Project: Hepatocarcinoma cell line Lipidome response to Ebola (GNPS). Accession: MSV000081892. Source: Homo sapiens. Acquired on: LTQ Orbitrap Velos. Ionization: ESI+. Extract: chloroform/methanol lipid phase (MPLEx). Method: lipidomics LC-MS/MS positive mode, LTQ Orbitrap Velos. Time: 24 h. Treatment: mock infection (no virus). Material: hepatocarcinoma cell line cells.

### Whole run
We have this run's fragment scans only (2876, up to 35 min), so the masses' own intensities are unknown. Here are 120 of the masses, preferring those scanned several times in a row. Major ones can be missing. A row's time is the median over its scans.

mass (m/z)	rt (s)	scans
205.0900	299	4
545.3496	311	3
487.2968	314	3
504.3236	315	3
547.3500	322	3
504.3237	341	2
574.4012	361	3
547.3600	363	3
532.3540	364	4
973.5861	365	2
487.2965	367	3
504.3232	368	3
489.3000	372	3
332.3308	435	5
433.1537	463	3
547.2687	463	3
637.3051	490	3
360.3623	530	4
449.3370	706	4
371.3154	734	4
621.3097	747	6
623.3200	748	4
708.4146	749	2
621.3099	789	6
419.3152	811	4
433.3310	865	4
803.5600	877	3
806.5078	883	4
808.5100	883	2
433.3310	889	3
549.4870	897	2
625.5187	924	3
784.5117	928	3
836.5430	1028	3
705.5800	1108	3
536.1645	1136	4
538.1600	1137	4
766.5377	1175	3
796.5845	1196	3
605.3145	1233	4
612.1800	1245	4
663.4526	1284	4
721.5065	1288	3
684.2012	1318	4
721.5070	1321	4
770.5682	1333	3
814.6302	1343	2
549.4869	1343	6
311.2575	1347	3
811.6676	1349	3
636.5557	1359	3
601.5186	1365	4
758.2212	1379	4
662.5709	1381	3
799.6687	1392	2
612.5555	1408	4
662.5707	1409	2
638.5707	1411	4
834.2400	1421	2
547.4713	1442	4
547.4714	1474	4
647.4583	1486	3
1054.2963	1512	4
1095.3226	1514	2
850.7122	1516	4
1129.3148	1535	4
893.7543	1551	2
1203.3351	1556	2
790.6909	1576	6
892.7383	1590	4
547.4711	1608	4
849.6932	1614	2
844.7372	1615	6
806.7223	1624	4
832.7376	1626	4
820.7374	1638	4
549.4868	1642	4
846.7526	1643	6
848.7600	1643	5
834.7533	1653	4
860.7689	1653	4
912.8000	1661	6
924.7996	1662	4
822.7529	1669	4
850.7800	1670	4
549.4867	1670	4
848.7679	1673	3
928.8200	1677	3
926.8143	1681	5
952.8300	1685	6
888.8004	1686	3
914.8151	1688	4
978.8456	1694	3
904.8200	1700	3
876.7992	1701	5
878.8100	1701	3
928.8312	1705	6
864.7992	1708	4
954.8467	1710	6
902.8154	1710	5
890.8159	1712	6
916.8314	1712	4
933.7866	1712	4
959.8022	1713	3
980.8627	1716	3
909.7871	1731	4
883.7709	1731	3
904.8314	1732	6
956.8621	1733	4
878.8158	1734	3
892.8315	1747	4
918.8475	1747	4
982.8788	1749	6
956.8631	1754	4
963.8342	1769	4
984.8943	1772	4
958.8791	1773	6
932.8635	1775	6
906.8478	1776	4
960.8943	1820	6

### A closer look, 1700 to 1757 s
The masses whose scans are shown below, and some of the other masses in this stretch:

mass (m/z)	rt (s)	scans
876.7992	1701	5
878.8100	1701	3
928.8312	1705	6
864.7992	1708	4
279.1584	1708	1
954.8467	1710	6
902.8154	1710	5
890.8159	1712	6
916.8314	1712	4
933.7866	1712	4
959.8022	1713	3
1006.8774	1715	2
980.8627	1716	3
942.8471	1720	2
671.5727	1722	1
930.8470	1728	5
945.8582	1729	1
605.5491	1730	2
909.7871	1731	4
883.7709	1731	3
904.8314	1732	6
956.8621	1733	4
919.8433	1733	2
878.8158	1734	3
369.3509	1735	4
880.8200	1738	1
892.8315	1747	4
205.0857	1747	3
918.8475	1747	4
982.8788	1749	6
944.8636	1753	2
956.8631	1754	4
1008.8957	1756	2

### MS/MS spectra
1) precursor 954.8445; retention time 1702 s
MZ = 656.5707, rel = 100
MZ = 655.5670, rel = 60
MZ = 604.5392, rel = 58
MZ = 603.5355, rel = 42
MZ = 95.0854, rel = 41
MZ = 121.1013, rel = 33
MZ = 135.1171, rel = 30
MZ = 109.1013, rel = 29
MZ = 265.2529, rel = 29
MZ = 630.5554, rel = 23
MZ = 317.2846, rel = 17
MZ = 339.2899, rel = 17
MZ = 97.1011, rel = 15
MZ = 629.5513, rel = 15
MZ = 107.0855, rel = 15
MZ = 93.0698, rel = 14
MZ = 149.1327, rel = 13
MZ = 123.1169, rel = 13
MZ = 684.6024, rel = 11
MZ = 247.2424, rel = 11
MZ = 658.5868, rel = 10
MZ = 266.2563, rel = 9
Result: Level 3: TG 58:5 | C61H108O6 | [M+NH4]+. Only the total of carbons and double bonds is known.
Annotated peaks: 93.0698 = C7H9+; 95.0854 = C7H11+; 97.1011 = C7H13+; 107.0855 = C8H11+; 109.1013 = C8H13+; 121.1013 = C9H13+; 123.1169 = C9H15+; 135.1171 = C10H15+; 149.1327 = C11H17+; 247.2424 = C18H31+; 265.2529 = C18H33O+; 317.2846 = C22H37O+; 339.2899 = C21H39O3+; 603.5355 = C39H71O4+; 629.5513 = C41H73O4+; 655.5670 = C43H75O4+; 658.5868 = C43H78O4+•; 684.6024 = C45H80O4+•

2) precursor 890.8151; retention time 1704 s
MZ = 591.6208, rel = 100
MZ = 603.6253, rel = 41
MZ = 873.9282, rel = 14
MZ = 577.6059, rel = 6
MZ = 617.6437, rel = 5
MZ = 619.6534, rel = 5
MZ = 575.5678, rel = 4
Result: Composition C56H108NO6+; not identified further. A better scan would help confirm this.

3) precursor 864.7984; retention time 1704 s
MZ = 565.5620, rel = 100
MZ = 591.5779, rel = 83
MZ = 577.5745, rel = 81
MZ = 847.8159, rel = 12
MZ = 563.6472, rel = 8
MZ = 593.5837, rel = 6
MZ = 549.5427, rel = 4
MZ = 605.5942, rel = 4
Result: Best ion formula, uncertain: C54H106NO6+. A better scan would help confirm this.

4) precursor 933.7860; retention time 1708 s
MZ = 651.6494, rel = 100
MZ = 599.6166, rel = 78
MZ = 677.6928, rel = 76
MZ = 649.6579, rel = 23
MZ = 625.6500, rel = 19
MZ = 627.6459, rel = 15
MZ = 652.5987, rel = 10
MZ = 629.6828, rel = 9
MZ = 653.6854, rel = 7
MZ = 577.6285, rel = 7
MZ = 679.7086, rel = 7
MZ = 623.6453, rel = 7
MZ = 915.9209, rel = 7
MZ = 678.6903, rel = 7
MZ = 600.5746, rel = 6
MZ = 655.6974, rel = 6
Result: Best ion formula, uncertain: C59H106NaO6+. A better scan would help confirm this.

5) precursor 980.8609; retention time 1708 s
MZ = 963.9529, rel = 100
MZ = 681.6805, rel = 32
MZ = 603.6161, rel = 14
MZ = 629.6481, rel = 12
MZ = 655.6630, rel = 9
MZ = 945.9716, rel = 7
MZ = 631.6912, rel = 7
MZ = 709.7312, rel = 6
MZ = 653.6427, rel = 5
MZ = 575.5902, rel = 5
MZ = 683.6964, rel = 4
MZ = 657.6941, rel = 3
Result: Best ion formula, uncertain: C63H114NO6+. A better scan would help confirm this. Much of the strong signal is not assigned to this ion.

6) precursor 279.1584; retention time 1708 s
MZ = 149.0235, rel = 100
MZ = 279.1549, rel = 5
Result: Ion C16H23O4+, likely [M+H]+ of C16H22O4; structure open. Estimated probability 0.77. Class: Benzene and substituted derivatives.
Chance of each structure for C16H22O4 [M+H]+: Dibutyl phthalate, CCCCOC(=O)c1ccccc1C(=O)OCCCC 0.27; Octyl hydrogen phthalate, CCCCCCCCOC(=O)c1ccccc1C(=O)O 0.07; Diisobutyl phthalate, CC(C)COC(=O)c1ccccc1C(=O)OCC(C)C 0.06; not listed 0.60
Annotated peaks: 149.0235 = C8H5O3+ (loss of C8H18O)

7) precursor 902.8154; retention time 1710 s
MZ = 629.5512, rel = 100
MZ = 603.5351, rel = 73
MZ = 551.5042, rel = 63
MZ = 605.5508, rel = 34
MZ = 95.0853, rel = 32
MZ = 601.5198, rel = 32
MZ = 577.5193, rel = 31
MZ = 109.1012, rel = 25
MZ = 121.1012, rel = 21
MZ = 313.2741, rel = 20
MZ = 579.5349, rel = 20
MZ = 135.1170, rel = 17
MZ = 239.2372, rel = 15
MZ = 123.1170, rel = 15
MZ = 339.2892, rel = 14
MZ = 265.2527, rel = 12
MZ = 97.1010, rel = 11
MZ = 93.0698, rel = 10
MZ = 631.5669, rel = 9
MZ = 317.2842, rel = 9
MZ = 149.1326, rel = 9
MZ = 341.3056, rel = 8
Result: Lipid: TG 54:3 (C57H104O6, [M+NH4]+). Sum composition; the individual chains are not resolved.
Annotated peaks: 93.0698 = C7H9+; 95.0853 = C7H11+; 97.1010 = C7H13+; 109.1012 = C8H13+; 121.1012 = C9H13+; 123.1170 = C9H15+; 135.1170 = C10H15+; 149.1326 = C11H17+; 239.2372 = C16H31O+; 265.2527 = C18H33O+; 313.2741 = C19H37O3+; 317.2842 = C22H37O+; 339.2892 = C21H39O3+; 341.3056 = C21H41O3+; 551.5042 = C35H67O4+; 577.5193 = C37H69O4+; 579.5349 = C37H71O4+; 601.5198 = C39H69O4+; 603.5351 = C39H71O4+; 605.5508 = C39H73O4+; 629.5512 = C41H73O4+; 631.5669 = C41H75O4+

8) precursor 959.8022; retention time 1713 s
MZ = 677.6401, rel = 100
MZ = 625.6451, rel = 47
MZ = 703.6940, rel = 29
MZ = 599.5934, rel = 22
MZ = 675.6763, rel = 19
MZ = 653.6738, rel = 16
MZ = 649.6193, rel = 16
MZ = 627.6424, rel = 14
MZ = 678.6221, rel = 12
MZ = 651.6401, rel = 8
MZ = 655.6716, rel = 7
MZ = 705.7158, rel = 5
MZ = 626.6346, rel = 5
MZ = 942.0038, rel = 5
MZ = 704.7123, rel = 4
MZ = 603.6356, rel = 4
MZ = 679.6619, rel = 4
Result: Comes out with scan 1, and the two masses fit one molecule, C61H108O6, as [M+NH4]+ there and [M+Na]+ here. The ion is then C61H108NaO6+.
Annotated peaks: 651.6401 = C44H84NaO+; 655.6716 = C44H88NaO+; 677.6401 = C42H86NaO4+; 705.7158 = C47H93O3+

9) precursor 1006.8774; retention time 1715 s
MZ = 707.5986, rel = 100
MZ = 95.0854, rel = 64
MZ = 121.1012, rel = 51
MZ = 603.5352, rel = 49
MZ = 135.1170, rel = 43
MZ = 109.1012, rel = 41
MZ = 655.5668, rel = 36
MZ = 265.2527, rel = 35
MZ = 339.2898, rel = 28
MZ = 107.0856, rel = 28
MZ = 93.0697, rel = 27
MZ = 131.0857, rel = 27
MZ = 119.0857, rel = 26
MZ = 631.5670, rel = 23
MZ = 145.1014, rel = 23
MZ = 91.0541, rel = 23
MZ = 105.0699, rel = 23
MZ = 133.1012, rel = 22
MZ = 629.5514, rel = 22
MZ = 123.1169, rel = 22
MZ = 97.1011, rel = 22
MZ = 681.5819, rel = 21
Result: Level 3: TG 62:7 | C65H112O6 | [M+NH4]+. Sum composition; the individual chains are not resolved.
Annotated peaks: 91.0541 = C7H7+; 93.0697 = C7H9+; 95.0854 = C7H11+; 97.1011 = C7H13+; 105.0699 = C8H9+; 107.0856 = C8H11+; 109.1012 = C8H13+; 119.0857 = C9H11+; 121.1012 = C9H13+; 123.1169 = C9H15+; 131.0857 = C10H11+; 133.1012 = C10H13+; 135.1170 = C10H15+; 145.1014 = C11H13+; 265.2527 = C18H33O+; 339.2898 = C21H39O3+; 603.5352 = C39H71O4+; 629.5514 = C41H73O4+; 631.5670 = C41H75O4+; 655.5668 = C43H75O4+; 681.5819 = C45H77O4+; 707.5986 = C47H79O4+

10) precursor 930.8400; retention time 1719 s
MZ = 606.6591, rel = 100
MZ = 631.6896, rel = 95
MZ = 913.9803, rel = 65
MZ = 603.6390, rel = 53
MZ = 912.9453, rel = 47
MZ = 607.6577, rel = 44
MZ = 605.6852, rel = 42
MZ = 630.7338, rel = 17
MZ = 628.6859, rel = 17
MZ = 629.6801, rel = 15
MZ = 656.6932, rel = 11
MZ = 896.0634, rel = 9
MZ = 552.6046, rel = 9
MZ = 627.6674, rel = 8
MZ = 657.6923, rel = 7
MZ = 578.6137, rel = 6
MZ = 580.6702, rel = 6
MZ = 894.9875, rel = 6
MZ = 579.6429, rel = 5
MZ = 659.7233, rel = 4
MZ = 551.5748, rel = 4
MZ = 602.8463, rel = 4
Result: Best ion formula, uncertain: C59H110NO6+. The selected precursor is its M+2 isotope peak.

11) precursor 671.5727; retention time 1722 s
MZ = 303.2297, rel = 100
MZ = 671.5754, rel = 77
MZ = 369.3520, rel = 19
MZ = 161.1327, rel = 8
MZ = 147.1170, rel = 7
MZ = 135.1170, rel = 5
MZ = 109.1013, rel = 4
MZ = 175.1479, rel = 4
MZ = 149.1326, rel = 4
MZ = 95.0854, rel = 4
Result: A weak lead: CE 18:2, C45H76O2, [M+Na]+. Estimated probability 0.57.
Annotated peaks: 109.1013 = C8H13+; 135.1170 = C10H15+; 147.1170 = C11H15+; 161.1327 = C12H17+; 175.1479 = C13H19+; 303.2297 = C18H32NaO2+; 369.3520 = C27H45+; 671.5754 = C45H76NaO2+ (precursor)

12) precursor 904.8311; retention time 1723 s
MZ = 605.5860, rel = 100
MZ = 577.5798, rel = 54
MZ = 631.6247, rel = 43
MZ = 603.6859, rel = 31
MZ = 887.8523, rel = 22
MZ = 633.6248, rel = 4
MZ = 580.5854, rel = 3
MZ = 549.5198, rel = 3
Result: Best ion formula, uncertain: C57H110NO6+. Estimated probability 0.77.
Annotated peaks: 605.5860 = C40H77O3+

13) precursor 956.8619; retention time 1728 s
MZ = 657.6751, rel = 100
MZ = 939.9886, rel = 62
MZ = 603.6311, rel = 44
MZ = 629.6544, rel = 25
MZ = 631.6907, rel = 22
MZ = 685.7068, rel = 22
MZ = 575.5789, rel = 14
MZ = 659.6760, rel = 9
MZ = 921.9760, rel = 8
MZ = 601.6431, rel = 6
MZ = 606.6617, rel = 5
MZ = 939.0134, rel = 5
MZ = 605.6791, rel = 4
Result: Best ion formula, uncertain: C61H114NO6+. A better scan would help confirm this.

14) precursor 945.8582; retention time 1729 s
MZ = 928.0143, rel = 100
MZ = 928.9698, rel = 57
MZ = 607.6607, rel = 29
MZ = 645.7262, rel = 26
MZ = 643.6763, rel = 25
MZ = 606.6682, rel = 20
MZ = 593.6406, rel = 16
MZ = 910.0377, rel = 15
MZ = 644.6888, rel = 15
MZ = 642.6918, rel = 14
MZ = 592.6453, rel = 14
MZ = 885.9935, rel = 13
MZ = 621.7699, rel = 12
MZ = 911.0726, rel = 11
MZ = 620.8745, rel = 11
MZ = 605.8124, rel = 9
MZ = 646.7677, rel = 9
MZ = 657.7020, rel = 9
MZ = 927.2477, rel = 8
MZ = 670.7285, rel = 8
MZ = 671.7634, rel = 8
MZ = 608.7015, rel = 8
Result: Best ion formula, uncertain: C59H113N2O6+. This ion alone may not settle the call.

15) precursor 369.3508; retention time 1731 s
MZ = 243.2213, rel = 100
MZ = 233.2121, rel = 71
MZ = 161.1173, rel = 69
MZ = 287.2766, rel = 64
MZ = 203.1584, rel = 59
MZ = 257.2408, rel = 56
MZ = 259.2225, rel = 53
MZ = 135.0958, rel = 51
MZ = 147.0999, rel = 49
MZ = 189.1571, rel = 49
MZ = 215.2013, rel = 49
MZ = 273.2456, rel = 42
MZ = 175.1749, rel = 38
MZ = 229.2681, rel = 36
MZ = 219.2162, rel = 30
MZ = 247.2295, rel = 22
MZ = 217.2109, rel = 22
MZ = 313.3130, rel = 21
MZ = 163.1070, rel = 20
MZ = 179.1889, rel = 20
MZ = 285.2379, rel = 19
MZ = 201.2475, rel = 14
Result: Composition C27H45+; not identified further. A better scan would help confirm this. Much of the strong signal is not assigned to this ion.

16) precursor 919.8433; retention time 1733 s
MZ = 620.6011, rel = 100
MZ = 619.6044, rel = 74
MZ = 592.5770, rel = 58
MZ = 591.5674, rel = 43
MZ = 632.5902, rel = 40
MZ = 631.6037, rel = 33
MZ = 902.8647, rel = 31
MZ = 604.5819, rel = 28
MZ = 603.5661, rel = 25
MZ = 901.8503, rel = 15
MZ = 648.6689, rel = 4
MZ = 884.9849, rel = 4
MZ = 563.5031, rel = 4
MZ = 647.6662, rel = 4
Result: Best ion formula, uncertain: C57H111N2O6+. This ion alone may not settle the call. Estimated probability 0.70.
Annotated peaks: 603.5661 = C35H75N2O5+; 619.6044 = C41H79O3+; 620.6011 = C40H78NO3+; 631.6037 = C42H79O3+; 648.6689 = C43H86NO2+

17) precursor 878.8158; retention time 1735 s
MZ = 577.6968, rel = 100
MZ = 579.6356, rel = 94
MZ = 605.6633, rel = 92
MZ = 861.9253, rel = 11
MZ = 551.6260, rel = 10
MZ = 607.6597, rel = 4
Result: Best ion formula, uncertain: C55H108NO6+. A better scan would help confirm this.

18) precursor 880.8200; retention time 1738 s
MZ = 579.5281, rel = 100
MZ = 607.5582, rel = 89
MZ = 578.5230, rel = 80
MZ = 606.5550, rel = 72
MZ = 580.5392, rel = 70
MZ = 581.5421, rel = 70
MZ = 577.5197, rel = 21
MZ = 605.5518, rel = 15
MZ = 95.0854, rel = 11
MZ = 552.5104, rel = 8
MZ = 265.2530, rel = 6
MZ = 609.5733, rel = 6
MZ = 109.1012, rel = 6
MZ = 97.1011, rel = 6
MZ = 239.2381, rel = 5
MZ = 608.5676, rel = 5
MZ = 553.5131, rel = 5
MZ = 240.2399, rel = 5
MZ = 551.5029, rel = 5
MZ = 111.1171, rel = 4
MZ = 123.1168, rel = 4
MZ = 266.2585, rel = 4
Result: Best ion formula, uncertain: C55H108NO6+. The selected precursor is its M+2 isotope peak.

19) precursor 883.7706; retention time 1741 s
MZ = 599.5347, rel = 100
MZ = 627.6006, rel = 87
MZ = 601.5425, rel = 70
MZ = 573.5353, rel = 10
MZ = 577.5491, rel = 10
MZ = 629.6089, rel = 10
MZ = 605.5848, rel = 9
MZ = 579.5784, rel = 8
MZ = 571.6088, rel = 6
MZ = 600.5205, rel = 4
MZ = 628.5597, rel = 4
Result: Composition C55H104NaO6+; not identified further. A better scan would help confirm this.

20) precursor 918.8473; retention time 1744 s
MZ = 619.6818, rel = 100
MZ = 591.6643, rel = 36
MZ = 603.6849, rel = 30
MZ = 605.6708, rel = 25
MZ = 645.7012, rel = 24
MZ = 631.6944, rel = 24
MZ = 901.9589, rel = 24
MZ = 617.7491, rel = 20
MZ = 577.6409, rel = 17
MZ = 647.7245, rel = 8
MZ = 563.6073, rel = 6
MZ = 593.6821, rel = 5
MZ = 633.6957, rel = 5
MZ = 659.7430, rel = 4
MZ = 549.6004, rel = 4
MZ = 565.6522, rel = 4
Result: Composition C58H112NO6+; not identified further. A better scan would help confirm this.

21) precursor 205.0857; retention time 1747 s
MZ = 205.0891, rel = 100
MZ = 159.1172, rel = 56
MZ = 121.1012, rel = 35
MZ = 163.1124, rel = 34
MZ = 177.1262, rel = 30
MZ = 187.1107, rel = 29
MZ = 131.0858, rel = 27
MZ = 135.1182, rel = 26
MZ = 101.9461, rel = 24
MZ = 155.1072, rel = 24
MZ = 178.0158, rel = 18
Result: Best ion formula, uncertain: C12H13O3+. A better scan would help confirm this.

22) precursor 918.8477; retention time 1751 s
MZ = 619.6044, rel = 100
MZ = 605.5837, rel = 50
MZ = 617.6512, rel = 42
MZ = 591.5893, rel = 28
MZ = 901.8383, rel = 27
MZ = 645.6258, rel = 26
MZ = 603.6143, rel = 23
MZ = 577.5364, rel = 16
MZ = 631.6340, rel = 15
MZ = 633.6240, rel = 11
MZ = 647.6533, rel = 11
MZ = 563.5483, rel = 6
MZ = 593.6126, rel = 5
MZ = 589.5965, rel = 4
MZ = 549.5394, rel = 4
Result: Composition C58H112NO6+; not identified further. A better scan would help confirm this.

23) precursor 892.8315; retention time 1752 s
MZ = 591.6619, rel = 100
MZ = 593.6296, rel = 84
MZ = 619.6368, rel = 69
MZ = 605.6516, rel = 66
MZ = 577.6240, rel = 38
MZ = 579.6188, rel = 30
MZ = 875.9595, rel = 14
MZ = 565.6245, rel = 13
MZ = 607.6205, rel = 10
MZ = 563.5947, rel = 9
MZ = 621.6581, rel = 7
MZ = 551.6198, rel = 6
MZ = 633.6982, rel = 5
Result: Best ion formula, uncertain: C56H110NO6+.

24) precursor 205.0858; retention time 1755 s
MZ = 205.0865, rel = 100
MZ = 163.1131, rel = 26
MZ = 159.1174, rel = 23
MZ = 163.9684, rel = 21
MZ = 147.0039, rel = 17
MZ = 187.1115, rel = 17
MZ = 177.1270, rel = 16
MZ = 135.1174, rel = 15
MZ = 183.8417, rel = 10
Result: Best ion formula, uncertain: C12H13O3+. A better scan would help confirm this.

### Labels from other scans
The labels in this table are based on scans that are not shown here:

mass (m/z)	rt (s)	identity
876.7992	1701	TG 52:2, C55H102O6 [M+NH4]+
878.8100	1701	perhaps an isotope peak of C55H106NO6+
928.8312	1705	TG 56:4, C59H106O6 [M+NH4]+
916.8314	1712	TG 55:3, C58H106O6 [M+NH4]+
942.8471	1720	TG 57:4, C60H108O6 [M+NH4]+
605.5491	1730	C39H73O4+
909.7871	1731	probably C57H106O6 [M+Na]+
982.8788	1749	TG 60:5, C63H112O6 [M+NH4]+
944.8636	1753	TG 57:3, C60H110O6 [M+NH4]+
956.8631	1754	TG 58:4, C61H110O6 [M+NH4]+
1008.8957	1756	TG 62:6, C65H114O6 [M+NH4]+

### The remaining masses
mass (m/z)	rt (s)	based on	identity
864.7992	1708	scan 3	tentatively C54H106NO6+
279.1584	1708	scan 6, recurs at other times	probably C16H22O4 [M+H]+ (perhaps background, or a peak's tail)
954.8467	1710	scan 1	TG 58:5, C61H108O6 [M+NH4]+
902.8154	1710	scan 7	TG 54:3, C57H104O6 [M+NH4]+
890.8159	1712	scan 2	probably C56H108NO6+
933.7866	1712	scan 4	tentatively C59H106NaO6+
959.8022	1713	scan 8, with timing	probably [M+Na]+ of the molecule that gives 954.8467 (TG 58:5)
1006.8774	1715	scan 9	TG 62:7, C65H112O6 [M+NH4]+
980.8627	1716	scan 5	tentatively C63H114NO6+ (the spectrum may be mixed)
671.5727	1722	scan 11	tentatively CE 18:2, C45H76O2 [M+Na]+
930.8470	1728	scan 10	perhaps an isotope peak of C59H110NO6+
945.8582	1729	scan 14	tentatively C59H113N2O6+
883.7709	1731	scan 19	probably C55H104NaO6+
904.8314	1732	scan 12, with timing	probably [M+NH4]+ of the molecule that gives 909.7871 (C57H106O6)
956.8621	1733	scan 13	tentatively C61H114NO6+
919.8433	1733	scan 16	tentatively C57H111N2O6+
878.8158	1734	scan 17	tentatively C55H108NO6+
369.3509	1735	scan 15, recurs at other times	probably C27H45+ (the spectrum may be mixed) (perhaps background, or a peak's tail)
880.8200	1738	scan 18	perhaps an isotope peak of C55H108NO6+
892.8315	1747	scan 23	tentatively C56H110NO6+
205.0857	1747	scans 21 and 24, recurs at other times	tentatively C12H13O3+ (perhaps background, or a peak's tail)
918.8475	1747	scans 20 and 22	probably C58H112NO6+

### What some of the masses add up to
- At 1710 s, 2 masses probably come from one molecule, TG 58:5 (C61H108O6): 954.8467 [M+NH4]+ and 959.8022 [M+Na]+.
- At 1731 s, 2 masses probably come from one molecule, C57H106O6: 909.7871 [M+Na]+ and 904.8314 [M+NH4]+.